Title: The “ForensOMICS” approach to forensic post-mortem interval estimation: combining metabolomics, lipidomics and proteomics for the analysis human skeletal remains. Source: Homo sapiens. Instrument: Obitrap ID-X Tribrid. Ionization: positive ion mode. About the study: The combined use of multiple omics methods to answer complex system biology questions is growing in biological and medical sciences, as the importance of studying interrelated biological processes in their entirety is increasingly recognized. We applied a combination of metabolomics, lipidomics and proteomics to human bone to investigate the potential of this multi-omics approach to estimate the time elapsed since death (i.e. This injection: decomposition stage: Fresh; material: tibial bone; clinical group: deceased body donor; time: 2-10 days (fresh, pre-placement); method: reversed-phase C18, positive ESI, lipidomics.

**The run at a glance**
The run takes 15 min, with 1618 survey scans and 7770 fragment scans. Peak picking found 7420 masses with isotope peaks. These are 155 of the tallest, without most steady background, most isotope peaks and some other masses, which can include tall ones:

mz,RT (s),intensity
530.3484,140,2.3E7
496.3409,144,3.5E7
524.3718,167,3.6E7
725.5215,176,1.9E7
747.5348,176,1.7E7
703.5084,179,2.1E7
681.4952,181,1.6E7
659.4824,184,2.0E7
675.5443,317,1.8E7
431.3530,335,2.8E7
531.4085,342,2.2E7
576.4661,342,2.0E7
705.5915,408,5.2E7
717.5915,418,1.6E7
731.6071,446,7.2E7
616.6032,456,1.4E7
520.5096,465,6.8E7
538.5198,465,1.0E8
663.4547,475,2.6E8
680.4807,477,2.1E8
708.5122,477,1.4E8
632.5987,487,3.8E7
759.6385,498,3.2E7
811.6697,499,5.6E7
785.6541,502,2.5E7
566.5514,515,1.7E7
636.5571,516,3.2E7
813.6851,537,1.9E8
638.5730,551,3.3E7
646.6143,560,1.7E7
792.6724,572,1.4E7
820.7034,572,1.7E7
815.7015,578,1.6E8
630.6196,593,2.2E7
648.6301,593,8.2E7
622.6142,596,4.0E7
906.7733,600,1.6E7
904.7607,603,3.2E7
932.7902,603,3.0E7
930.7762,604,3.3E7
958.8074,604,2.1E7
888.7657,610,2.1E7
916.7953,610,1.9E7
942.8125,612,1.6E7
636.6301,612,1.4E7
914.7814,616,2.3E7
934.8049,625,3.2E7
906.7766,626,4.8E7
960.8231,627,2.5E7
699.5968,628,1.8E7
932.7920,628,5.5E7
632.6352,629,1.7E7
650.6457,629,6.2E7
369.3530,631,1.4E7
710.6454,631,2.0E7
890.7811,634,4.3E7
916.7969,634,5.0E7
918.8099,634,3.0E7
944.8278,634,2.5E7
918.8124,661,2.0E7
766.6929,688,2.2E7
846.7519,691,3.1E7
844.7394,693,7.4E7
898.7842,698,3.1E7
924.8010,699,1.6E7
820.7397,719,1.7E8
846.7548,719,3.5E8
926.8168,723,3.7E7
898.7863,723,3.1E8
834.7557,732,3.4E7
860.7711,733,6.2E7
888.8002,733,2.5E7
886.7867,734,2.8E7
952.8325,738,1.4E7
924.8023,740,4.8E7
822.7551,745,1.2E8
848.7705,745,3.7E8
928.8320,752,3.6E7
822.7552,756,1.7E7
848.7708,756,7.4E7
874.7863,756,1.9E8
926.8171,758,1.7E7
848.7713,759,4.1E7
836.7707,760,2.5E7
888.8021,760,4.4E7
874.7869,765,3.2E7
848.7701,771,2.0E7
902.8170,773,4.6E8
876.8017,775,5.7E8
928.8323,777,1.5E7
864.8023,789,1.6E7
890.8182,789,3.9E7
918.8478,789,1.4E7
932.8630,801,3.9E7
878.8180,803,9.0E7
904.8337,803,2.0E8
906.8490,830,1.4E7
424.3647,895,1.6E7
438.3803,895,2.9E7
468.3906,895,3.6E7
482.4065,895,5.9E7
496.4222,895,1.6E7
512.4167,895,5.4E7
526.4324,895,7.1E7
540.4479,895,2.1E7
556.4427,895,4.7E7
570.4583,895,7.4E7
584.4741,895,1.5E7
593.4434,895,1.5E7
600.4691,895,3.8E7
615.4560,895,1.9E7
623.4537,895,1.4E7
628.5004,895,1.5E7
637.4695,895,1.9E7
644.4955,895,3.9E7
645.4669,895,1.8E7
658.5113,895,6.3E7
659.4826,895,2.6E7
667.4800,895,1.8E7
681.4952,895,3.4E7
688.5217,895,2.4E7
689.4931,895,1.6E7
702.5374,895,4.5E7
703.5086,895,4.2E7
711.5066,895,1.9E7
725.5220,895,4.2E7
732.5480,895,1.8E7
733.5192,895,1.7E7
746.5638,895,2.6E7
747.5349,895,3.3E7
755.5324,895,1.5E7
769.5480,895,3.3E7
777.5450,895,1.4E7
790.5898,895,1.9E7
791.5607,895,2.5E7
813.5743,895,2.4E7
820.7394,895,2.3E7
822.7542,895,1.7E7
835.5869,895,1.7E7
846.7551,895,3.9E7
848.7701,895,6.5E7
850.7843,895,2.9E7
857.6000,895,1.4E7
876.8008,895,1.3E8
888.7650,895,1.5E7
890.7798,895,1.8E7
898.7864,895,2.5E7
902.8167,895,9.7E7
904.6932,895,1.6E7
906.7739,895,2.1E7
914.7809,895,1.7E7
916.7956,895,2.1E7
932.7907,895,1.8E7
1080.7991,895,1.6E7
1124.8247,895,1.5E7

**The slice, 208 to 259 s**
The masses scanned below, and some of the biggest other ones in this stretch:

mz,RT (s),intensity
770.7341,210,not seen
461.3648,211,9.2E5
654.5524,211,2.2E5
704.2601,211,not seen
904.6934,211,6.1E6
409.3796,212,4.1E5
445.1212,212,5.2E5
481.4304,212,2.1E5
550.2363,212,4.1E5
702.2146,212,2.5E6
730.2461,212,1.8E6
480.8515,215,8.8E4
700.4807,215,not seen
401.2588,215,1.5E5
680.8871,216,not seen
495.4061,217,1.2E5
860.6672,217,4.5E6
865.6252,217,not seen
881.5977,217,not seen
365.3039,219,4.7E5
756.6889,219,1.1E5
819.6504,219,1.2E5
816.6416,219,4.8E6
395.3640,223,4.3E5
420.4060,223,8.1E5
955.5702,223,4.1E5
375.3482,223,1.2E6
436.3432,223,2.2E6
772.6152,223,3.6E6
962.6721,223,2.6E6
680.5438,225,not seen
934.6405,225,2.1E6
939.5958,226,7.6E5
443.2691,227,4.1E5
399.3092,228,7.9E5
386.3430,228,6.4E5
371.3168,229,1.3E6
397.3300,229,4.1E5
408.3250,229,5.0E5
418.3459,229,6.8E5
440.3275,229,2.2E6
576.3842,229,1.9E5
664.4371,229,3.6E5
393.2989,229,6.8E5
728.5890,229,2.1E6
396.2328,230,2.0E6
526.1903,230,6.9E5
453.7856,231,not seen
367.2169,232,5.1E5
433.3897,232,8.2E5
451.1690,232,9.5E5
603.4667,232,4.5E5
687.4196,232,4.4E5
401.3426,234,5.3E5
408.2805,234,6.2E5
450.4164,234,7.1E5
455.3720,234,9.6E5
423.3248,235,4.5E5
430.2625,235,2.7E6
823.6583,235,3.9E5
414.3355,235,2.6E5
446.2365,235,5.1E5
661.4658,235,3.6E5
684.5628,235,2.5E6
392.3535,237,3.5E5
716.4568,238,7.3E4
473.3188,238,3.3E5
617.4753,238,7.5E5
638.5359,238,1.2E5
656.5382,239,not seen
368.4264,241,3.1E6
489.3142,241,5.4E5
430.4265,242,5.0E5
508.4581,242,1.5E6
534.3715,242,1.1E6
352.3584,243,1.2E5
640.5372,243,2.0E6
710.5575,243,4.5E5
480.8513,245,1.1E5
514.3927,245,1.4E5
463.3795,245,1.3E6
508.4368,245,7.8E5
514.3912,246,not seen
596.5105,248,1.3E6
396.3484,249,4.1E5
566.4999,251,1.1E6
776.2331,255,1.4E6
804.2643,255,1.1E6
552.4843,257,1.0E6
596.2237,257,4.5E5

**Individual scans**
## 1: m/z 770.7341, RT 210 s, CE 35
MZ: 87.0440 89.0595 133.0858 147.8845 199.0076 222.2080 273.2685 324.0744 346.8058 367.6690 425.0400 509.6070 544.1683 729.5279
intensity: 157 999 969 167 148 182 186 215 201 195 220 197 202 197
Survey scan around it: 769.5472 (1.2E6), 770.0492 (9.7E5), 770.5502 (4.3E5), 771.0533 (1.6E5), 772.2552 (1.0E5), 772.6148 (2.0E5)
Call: By mass alone: 89.0595 C4H9O2+, 87.0440 C4H7O2+. Possible markers: 89.0595 (polyethylene glycol unit).

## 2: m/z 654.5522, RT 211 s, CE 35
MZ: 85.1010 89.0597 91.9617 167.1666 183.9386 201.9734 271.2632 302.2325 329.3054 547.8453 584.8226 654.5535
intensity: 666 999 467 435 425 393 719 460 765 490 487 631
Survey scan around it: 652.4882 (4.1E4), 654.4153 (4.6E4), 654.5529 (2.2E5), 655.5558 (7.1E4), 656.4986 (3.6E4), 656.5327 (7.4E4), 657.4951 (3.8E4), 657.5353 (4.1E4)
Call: Best ion formula, uncertain: C35H76NO9+. This spectrum alone may not be enough to confirm it.
Annotated peaks:
85.1010 C6H13+
271.2632 C17H35O2+
302.2325 C16H32NO4+
329.3054 C20H41O3+
654.5535 C35H76NO9+ precursor

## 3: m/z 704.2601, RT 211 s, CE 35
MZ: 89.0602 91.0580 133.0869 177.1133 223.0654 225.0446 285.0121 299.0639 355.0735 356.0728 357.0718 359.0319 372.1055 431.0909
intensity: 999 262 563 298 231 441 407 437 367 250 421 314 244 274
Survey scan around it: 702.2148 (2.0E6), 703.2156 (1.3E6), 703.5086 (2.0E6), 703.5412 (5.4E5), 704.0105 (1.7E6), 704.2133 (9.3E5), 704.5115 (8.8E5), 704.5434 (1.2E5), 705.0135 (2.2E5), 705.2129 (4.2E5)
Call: By mass alone: 89.0602 C4H9O2+. Possible markers: 89.0602 (polyethylene glycol unit).

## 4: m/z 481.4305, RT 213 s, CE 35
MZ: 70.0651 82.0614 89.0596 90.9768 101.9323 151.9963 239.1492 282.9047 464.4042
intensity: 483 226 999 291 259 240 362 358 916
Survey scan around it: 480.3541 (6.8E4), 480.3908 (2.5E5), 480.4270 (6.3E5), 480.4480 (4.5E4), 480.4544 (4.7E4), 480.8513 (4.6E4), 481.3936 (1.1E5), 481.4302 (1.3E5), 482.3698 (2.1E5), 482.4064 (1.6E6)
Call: Neutral losses: NH3 to 464.4042. By mass alone: 89.0596 C4H9O2+, 70.0651 C4H8N+. Possible markers: 89.0596 (polyethylene glycol unit), 70.0651 (proline immonium). The spectrum may be mixed.

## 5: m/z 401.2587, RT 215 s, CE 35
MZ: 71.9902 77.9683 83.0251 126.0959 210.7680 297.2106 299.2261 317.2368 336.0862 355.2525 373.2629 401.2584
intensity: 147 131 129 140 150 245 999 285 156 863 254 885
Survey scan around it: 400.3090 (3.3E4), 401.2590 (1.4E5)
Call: Neutral losses: CO to 373.2629, CH2O2 to 355.2525. Candidate ion formulas, none certain: C19H37N4O3S+ 0.69. Top candidate: [M+H]+ of C19H36N4O3S. Under C19H37N4O3S+: assigned ions: 373.2629 C18H37N4O2S+, 355.2525 C18H35N4OS+, 317.2368 C15H33N4OS+, 299.2261 C15H31N4S+, 297.2106 C15H29N4S+, 71.9902 C2H2NS+.

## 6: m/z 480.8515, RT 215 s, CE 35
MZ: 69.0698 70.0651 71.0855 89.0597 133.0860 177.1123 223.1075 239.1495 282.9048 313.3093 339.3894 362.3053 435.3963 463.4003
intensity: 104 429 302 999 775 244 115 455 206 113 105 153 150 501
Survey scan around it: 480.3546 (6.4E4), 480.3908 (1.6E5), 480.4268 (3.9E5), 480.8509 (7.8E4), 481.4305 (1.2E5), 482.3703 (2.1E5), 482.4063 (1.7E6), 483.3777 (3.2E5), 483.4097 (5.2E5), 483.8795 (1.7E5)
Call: By mass alone: 89.0597 C4H9O2+, 71.0855 C5H11+, 70.0651 C4H8N+, 69.0698 C5H9+. Possible markers: 89.0597 (polyethylene glycol unit), 70.0651 (proline immonium). The spectrum may be mixed.

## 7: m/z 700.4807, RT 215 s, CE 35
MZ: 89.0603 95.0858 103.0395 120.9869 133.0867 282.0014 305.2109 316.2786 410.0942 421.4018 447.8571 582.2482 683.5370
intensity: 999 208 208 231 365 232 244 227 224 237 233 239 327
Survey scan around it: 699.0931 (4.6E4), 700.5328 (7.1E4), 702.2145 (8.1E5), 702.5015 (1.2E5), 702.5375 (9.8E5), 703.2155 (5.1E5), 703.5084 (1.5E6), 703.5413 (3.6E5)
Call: By mass alone: 103.0395 C4H7O3+, 95.0858 C7H11+, 89.0603 C4H9O2+. Possible markers: 89.0603 (polyethylene glycol unit).

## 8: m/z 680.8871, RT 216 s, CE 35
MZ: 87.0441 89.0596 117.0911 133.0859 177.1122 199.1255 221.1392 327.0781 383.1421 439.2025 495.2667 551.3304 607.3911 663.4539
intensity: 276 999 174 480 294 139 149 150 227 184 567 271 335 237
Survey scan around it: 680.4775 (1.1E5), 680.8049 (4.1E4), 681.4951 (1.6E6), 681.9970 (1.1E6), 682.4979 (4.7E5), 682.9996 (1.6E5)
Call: By mass alone: 117.0911 C6H13O2+, 89.0596 C4H9O2+, 87.0441 C4H7O2+. Possible markers: 89.0596 (polyethylene glycol unit).

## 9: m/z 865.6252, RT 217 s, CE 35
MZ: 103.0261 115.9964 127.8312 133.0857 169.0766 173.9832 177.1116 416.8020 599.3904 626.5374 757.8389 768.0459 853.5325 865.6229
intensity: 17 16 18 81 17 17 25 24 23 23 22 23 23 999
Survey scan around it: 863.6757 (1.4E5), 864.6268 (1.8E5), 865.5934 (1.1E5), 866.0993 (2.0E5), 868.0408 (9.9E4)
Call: Best ion formula, uncertain: C44H90NaO14+. This ion alone may not settle the call.

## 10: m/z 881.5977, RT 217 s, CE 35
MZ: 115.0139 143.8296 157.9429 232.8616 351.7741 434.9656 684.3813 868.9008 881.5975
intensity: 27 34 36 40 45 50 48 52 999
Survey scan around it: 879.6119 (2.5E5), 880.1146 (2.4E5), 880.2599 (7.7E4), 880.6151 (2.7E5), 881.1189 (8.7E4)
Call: Best ion formula, uncertain: C44H90KO14+. This ion alone may not settle the call.

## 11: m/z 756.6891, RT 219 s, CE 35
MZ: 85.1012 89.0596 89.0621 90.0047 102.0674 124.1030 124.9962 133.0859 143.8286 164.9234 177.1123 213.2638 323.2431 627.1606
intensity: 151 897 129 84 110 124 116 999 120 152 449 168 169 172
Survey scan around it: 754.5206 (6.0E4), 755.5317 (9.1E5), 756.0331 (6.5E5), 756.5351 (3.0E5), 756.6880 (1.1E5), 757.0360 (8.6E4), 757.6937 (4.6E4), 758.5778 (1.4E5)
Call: By mass alone: 89.0596 C4H9O2+, 85.1012 C6H13+. Possible markers: 89.0596 (polyethylene glycol unit). The spectrum may be mixed.

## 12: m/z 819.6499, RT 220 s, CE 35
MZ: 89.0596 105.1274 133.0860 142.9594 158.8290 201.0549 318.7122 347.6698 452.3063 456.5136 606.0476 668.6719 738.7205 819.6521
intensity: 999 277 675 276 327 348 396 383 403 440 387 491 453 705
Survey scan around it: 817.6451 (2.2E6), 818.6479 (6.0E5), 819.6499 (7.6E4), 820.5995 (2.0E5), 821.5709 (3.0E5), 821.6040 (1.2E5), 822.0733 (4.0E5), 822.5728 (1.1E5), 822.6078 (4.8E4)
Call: By mass alone: 89.0596 C4H9O2+. Possible markers: 89.0596 (polyethylene glycol unit).

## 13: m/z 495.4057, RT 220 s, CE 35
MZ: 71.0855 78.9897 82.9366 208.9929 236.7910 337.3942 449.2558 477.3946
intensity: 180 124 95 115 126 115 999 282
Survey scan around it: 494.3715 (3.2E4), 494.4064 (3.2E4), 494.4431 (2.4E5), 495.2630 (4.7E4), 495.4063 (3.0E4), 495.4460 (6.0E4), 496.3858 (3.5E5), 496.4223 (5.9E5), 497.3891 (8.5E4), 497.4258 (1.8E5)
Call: By mass alone: 71.0855 C5H11+. The spectrum may be mixed.

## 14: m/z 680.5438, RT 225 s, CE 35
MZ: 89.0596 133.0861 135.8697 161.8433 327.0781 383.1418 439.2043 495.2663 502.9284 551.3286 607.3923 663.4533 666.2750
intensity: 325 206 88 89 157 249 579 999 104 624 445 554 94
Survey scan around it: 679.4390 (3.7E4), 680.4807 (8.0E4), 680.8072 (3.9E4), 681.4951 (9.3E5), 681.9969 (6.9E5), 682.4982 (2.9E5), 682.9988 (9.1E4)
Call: By mass alone: 89.0596 C4H9O2+. Possible markers: 89.0596 (polyethylene glycol unit).

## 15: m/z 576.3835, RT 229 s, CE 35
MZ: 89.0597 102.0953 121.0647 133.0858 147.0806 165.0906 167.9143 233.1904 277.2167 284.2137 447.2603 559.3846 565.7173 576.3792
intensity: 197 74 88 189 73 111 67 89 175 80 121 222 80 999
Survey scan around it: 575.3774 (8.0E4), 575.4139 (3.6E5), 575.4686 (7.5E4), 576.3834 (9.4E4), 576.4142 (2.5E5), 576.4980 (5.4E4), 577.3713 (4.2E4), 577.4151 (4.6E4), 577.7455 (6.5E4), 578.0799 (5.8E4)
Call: By mass alone: 121.0647 C8H9O+, 89.0597 C4H9O2+. Possible markers: 89.0597 (polyethylene glycol unit). The spectrum may be mixed.

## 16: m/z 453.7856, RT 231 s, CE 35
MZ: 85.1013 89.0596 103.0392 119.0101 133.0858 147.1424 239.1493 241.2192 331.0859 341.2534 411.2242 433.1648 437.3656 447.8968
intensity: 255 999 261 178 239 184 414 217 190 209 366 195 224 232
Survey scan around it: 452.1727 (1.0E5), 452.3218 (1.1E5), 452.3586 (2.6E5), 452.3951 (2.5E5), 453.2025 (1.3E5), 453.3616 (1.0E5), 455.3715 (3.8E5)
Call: By mass alone: 103.0392 C4H7O3+, 89.0596 C4H9O2+, 85.1013 C6H13+. Possible markers: 89.0596 (polyethylene glycol unit).

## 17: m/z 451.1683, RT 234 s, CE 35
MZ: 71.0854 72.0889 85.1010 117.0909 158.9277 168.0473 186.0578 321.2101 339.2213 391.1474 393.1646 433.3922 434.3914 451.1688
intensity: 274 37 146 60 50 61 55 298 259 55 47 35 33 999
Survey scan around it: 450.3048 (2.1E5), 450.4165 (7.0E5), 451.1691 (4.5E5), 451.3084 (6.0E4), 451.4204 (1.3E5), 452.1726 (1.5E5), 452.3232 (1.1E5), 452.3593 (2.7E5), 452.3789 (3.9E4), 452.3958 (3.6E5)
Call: Neutral losses: C2H4O2 to 391.1474. By mass alone: 117.0909 C6H13O2+, 85.1010 C6H13+, 71.0854 C5H11+.

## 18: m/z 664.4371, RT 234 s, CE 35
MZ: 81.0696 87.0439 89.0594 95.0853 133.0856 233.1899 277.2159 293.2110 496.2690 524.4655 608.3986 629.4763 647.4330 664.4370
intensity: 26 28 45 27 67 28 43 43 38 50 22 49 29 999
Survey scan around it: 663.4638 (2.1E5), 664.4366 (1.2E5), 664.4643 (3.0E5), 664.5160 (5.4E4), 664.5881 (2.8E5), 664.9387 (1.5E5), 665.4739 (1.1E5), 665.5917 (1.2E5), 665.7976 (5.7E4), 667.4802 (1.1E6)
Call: By mass alone: 95.0853 C7H11+, 89.0594 C4H9O2+, 87.0439 C4H7O2+, 81.0696 C6H9+. Possible markers: 89.0594 (polyethylene glycol unit). The spectrum may be mixed.

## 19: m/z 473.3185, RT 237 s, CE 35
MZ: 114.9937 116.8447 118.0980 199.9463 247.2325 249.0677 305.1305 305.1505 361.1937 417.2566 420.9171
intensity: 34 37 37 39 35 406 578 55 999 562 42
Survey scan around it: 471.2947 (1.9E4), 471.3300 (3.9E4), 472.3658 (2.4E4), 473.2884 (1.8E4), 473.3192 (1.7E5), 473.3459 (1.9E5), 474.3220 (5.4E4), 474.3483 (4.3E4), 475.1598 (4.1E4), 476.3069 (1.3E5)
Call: C29H46O3P+; most likely C29H45O3P as [M+H]+. No structure assigned.
Chance of each structure for C29H45O3P [M+H]+:
0.25 CC(C)(C)c1ccc(OP(C)(=O)Oc2ccc(C(C)(C)C)cc2C(C)(C)C)c(C(C)(C)C)c1
0.14 bis(2,4-ditert-butylphenyl) methyl phosphite, COP(Oc1ccc(C(C)(C)C)cc1C(C)(C)C)Oc1ccc(C(C)(C)C)cc1C(C)(C)C
0.11 Cc1cc(C(C)(C)C)c(OP(O)Oc2ccc(C(C)(C)C)cc2C(C)(C)C)c(C(C)(C)C)c1
0.50 not listed
Annotated peaks:
249.0677 C13H14O3P+
305.1305 C17H22O3P+ (loss of C12H24)
361.1937 C21H30O3P+ (loss of C8H16)
417.2566 C25H38O3P+ (loss of C4H8)

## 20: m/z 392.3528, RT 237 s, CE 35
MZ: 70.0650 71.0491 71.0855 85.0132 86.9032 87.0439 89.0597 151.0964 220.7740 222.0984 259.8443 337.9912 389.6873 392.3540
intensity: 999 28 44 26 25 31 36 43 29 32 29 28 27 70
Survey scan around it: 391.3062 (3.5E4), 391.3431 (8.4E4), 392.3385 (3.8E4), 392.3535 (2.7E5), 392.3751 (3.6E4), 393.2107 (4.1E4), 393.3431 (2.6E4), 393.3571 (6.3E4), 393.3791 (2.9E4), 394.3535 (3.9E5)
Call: Best ion formula, uncertain: C25H46NO2+.
Annotated peaks:
70.0650 C4H8N+
71.0855 C5H11+
392.3540 C25H46NO2+ precursor

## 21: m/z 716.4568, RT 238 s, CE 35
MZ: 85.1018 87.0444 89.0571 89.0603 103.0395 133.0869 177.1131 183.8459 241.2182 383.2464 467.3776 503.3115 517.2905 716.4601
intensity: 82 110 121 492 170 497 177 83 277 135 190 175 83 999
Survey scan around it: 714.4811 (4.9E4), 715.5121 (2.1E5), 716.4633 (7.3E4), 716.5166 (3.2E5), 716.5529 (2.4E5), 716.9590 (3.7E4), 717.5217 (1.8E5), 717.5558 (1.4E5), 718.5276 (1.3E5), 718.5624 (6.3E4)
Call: By mass alone: 103.0395 C4H7O3+, 89.0603 C4H9O2+, 87.0444 C4H7O2+, 85.1018 C6H13+. Possible markers: 89.0603 (polyethylene glycol unit). The spectrum may be mixed.

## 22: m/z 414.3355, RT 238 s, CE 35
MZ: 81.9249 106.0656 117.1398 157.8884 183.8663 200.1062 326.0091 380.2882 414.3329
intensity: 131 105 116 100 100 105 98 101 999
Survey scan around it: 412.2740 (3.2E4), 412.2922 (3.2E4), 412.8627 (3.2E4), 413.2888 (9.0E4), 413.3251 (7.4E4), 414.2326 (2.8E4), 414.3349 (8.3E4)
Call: Best ion formula, uncertain: C25H45NNaO2+. This ion alone may not settle the call.

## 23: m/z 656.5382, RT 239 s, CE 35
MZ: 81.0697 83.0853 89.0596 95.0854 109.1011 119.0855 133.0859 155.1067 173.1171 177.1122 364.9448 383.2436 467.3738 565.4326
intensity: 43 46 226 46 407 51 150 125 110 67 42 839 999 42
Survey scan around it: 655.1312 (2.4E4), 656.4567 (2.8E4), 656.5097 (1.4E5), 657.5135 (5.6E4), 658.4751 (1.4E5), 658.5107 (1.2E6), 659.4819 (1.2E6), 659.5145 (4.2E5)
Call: By mass alone: 173.1171 C9H17O3+, 155.1067 C9H15O2+, 119.0855 C9H11+, 109.1011 C8H13+, 89.0596 C4H9O2+. Possible markers: 89.0596 (polyethylene glycol unit).

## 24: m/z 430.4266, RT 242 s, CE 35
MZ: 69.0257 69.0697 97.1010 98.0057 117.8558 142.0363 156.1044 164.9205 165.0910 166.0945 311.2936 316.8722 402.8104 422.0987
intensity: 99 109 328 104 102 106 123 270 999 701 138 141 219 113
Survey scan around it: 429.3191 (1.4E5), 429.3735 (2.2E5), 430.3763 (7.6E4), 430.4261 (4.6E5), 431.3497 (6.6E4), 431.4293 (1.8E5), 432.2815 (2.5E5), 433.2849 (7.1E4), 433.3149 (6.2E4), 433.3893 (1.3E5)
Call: By mass alone: 97.1010 C7H13+, 69.0697 C5H9+.

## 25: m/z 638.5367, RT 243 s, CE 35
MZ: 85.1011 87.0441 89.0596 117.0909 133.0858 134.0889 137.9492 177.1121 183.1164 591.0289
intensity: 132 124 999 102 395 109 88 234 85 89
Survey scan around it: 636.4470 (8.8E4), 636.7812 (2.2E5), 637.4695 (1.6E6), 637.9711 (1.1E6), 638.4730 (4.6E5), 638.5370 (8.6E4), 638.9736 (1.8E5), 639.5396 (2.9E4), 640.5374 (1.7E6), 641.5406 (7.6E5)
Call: Best ion formula, uncertain: C38H72NO6+. The spectrum may be mixed.
Annotated peaks:
85.1011 C6H13+
87.0441 C4H7O2+
117.0909 C6H13O2+
183.1164 C14H15+

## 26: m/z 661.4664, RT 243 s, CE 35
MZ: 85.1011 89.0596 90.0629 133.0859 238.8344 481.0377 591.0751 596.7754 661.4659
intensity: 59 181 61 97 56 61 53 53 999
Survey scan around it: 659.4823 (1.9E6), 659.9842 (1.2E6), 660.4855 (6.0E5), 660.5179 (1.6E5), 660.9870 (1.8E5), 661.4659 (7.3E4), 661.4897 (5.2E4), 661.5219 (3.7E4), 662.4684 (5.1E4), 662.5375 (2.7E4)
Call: Best ion formula, uncertain: C34H70KO9+. This ion alone may not settle the call. The spectrum may be mixed.
Annotated peaks:
85.1011 C6H13+
661.4659 C34H70KO9+ precursor

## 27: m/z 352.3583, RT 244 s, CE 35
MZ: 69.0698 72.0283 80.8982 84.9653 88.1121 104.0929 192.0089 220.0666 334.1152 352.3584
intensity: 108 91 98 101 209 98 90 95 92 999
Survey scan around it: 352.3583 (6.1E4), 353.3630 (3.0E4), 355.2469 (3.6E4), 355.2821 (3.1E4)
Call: The ion is C23H46NO+. This scan alone may not settle the call.

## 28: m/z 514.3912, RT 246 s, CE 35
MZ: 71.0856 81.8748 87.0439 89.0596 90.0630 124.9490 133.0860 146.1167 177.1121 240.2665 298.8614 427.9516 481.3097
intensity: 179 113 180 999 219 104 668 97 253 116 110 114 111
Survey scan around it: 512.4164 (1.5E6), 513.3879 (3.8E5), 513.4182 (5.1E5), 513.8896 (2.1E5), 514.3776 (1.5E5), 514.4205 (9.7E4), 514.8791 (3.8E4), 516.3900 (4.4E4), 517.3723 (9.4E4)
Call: By mass alone: 89.0596 C4H9O2+, 87.0439 C4H7O2+, 71.0856 C5H11+. Possible markers: 89.0596 (polyethylene glycol unit).

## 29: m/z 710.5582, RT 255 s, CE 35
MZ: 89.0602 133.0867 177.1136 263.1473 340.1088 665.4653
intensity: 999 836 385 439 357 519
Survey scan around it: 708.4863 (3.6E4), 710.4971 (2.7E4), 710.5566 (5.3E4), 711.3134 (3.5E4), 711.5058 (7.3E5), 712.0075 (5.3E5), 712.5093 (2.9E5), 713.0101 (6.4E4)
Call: Best ion formula, uncertain: C41H76NO8+.
Chance of each structure for C41H75NO8 [M+H]+:
0.11 COCC(O)COCCOCCOCCOCCCNC(=O)OC1CCC2(C)C(CCC3C2CCC2(C)C(C(C)CCCC(C)C)CCC32)C1
0.89 not listed

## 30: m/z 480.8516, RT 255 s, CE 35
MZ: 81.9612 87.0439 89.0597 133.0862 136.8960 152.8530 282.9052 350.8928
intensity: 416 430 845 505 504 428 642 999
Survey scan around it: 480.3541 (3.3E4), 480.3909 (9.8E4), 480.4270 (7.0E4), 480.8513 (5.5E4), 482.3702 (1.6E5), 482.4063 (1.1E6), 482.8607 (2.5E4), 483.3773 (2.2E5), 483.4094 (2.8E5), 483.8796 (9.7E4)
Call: Reads as inorganic or metal-containing ion. The spectrum may be mixed.

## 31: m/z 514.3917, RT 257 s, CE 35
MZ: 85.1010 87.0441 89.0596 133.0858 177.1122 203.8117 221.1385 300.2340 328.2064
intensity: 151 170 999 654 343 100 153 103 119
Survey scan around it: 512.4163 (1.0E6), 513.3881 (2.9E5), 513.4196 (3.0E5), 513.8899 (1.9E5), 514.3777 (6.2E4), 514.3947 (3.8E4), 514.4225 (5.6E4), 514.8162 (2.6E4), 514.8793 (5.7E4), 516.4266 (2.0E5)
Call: By mass alone: 89.0596 C4H9O2+, 87.0441 C4H7O2+, 85.1010 C6H13+. Possible markers: 89.0596 (polyethylene glycol unit). The spectrum may be mixed.

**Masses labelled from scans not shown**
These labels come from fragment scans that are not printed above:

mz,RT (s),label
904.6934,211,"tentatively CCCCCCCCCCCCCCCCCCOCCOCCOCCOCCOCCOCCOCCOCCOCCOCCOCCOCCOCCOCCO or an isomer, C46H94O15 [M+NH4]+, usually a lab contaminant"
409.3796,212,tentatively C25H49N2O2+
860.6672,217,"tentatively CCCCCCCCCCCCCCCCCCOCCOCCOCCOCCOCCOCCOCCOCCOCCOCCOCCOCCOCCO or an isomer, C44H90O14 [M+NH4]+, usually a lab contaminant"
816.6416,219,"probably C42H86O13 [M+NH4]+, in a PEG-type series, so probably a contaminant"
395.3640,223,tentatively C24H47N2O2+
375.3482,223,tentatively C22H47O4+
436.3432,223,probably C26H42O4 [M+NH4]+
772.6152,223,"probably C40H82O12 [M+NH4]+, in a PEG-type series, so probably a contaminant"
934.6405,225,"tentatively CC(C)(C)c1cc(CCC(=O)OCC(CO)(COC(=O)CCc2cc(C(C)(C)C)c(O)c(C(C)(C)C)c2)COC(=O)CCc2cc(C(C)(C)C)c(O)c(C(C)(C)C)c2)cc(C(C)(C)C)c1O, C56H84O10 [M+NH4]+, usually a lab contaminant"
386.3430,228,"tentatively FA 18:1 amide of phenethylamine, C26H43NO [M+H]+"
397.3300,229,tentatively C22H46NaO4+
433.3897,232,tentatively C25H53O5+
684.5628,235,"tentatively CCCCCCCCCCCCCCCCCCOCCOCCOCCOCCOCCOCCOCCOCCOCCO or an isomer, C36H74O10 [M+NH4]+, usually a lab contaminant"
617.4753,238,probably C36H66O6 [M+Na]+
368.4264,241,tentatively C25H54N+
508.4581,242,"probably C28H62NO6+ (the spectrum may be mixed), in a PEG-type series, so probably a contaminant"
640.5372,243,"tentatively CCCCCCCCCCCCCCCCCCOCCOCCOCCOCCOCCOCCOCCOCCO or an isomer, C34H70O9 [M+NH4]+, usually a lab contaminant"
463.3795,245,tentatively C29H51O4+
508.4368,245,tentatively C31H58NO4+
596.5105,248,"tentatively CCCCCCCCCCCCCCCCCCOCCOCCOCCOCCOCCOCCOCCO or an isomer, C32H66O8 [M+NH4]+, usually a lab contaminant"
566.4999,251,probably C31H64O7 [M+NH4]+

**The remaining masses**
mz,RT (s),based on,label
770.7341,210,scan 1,unlabelled
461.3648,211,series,"likely a PEG-type polymer or detergent, in a series with steps of C2H4O"
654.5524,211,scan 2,tentatively C35H76NO9+
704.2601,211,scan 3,unlabelled
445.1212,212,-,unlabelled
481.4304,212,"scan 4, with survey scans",probably an isotope peak of 480.4270
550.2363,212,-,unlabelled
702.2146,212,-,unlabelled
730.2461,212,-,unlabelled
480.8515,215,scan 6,unlabelled
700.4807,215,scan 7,unlabelled
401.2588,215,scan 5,unlabelled
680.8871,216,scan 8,unlabelled
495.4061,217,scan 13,unlabelled
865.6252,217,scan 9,"tentatively C44H90NaO14+ (not in the survey scan, so doubtful)"
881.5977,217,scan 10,"tentatively C44H90KO14+ (not in the survey scan, so doubtful)"
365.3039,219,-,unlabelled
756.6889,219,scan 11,unlabelled
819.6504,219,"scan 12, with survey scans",probably an isotope peak of 816.6416
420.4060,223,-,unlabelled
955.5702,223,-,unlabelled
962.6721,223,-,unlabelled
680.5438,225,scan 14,unlabelled
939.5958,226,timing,"probably [M+Na]+ of the molecule that gives 934.6405 (C56H84O10), usually a lab contaminant"
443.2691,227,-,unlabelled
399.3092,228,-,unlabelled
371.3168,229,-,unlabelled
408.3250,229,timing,probably [M+Na]+ of the molecule that gives 386.3430 (tentatively FA 18:1 amide of phenethylamine)
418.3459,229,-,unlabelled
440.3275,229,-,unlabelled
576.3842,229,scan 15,unlabelled
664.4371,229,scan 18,unlabelled
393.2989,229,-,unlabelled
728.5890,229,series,"likely a PEG-type polymer or detergent, in a series with steps of C2H4O"
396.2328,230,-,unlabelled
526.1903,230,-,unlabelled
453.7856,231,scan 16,unlabelled
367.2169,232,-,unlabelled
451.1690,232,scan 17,unlabelled
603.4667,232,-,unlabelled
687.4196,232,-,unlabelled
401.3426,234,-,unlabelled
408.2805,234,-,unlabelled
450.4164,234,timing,probably [M+NH4]+ of the molecule that gives 433.3897 (tentatively C25H52O5)
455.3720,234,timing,probably [M+Na]+ of the molecule that gives 433.3897 (tentatively C25H52O5)
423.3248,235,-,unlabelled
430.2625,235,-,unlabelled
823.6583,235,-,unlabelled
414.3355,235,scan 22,tentatively C25H45NNaO2+
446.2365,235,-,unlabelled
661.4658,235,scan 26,tentatively C34H70KO9+ (the spectrum may be mixed)
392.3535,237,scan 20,tentatively C25H46NO2+
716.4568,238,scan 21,unlabelled
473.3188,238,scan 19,probably C29H45O3P [M+H]+
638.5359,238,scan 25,tentatively C38H72NO6+ (the spectrum may be mixed)
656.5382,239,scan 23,unlabelled
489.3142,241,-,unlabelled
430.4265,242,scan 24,unlabelled
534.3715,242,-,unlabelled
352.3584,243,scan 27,probably C23H46NO+
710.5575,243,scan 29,tentatively C41H76NO8+
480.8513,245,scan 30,probably an inorganic or metal-containing ion
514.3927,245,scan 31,unlabelled
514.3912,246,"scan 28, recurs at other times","unlabelled (perhaps background, or a peak's tail)"
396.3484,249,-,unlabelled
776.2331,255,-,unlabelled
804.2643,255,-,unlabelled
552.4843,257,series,"likely a PEG-type polymer or detergent, in a series with steps of C2H4O"
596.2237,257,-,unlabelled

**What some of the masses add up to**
- At 225 s, 2 masses probably come from one molecule, tentatively CC(C)(C)c1cc(CCC(=O)OCC(CO)(COC(=O)CCc2cc(C(C)(C)C)c(O)c(C(C)(C)C)c2)COC(=O)CCc2cc(C(C)(C)C)c(O)c(C(C)(C)C)c2)cc(C(C)(C)C)c1O (C56H84O10), usually a lab contaminant: 934.6405 [M+NH4]+ and 939.5958 [M+Na]+.
- At 228 s, 2 masses probably come from one molecule, tentatively FA 18:1 amide of phenethylamine (C26H43NO): 386.3430 [M+H]+ and 408.3250 [M+Na]+.
- At 232 s, 3 masses probably come from one molecule, C25H52O5: 433.3897 [M+H]+, 455.3720 [M+Na]+ and 450.4164 [M+NH4]+.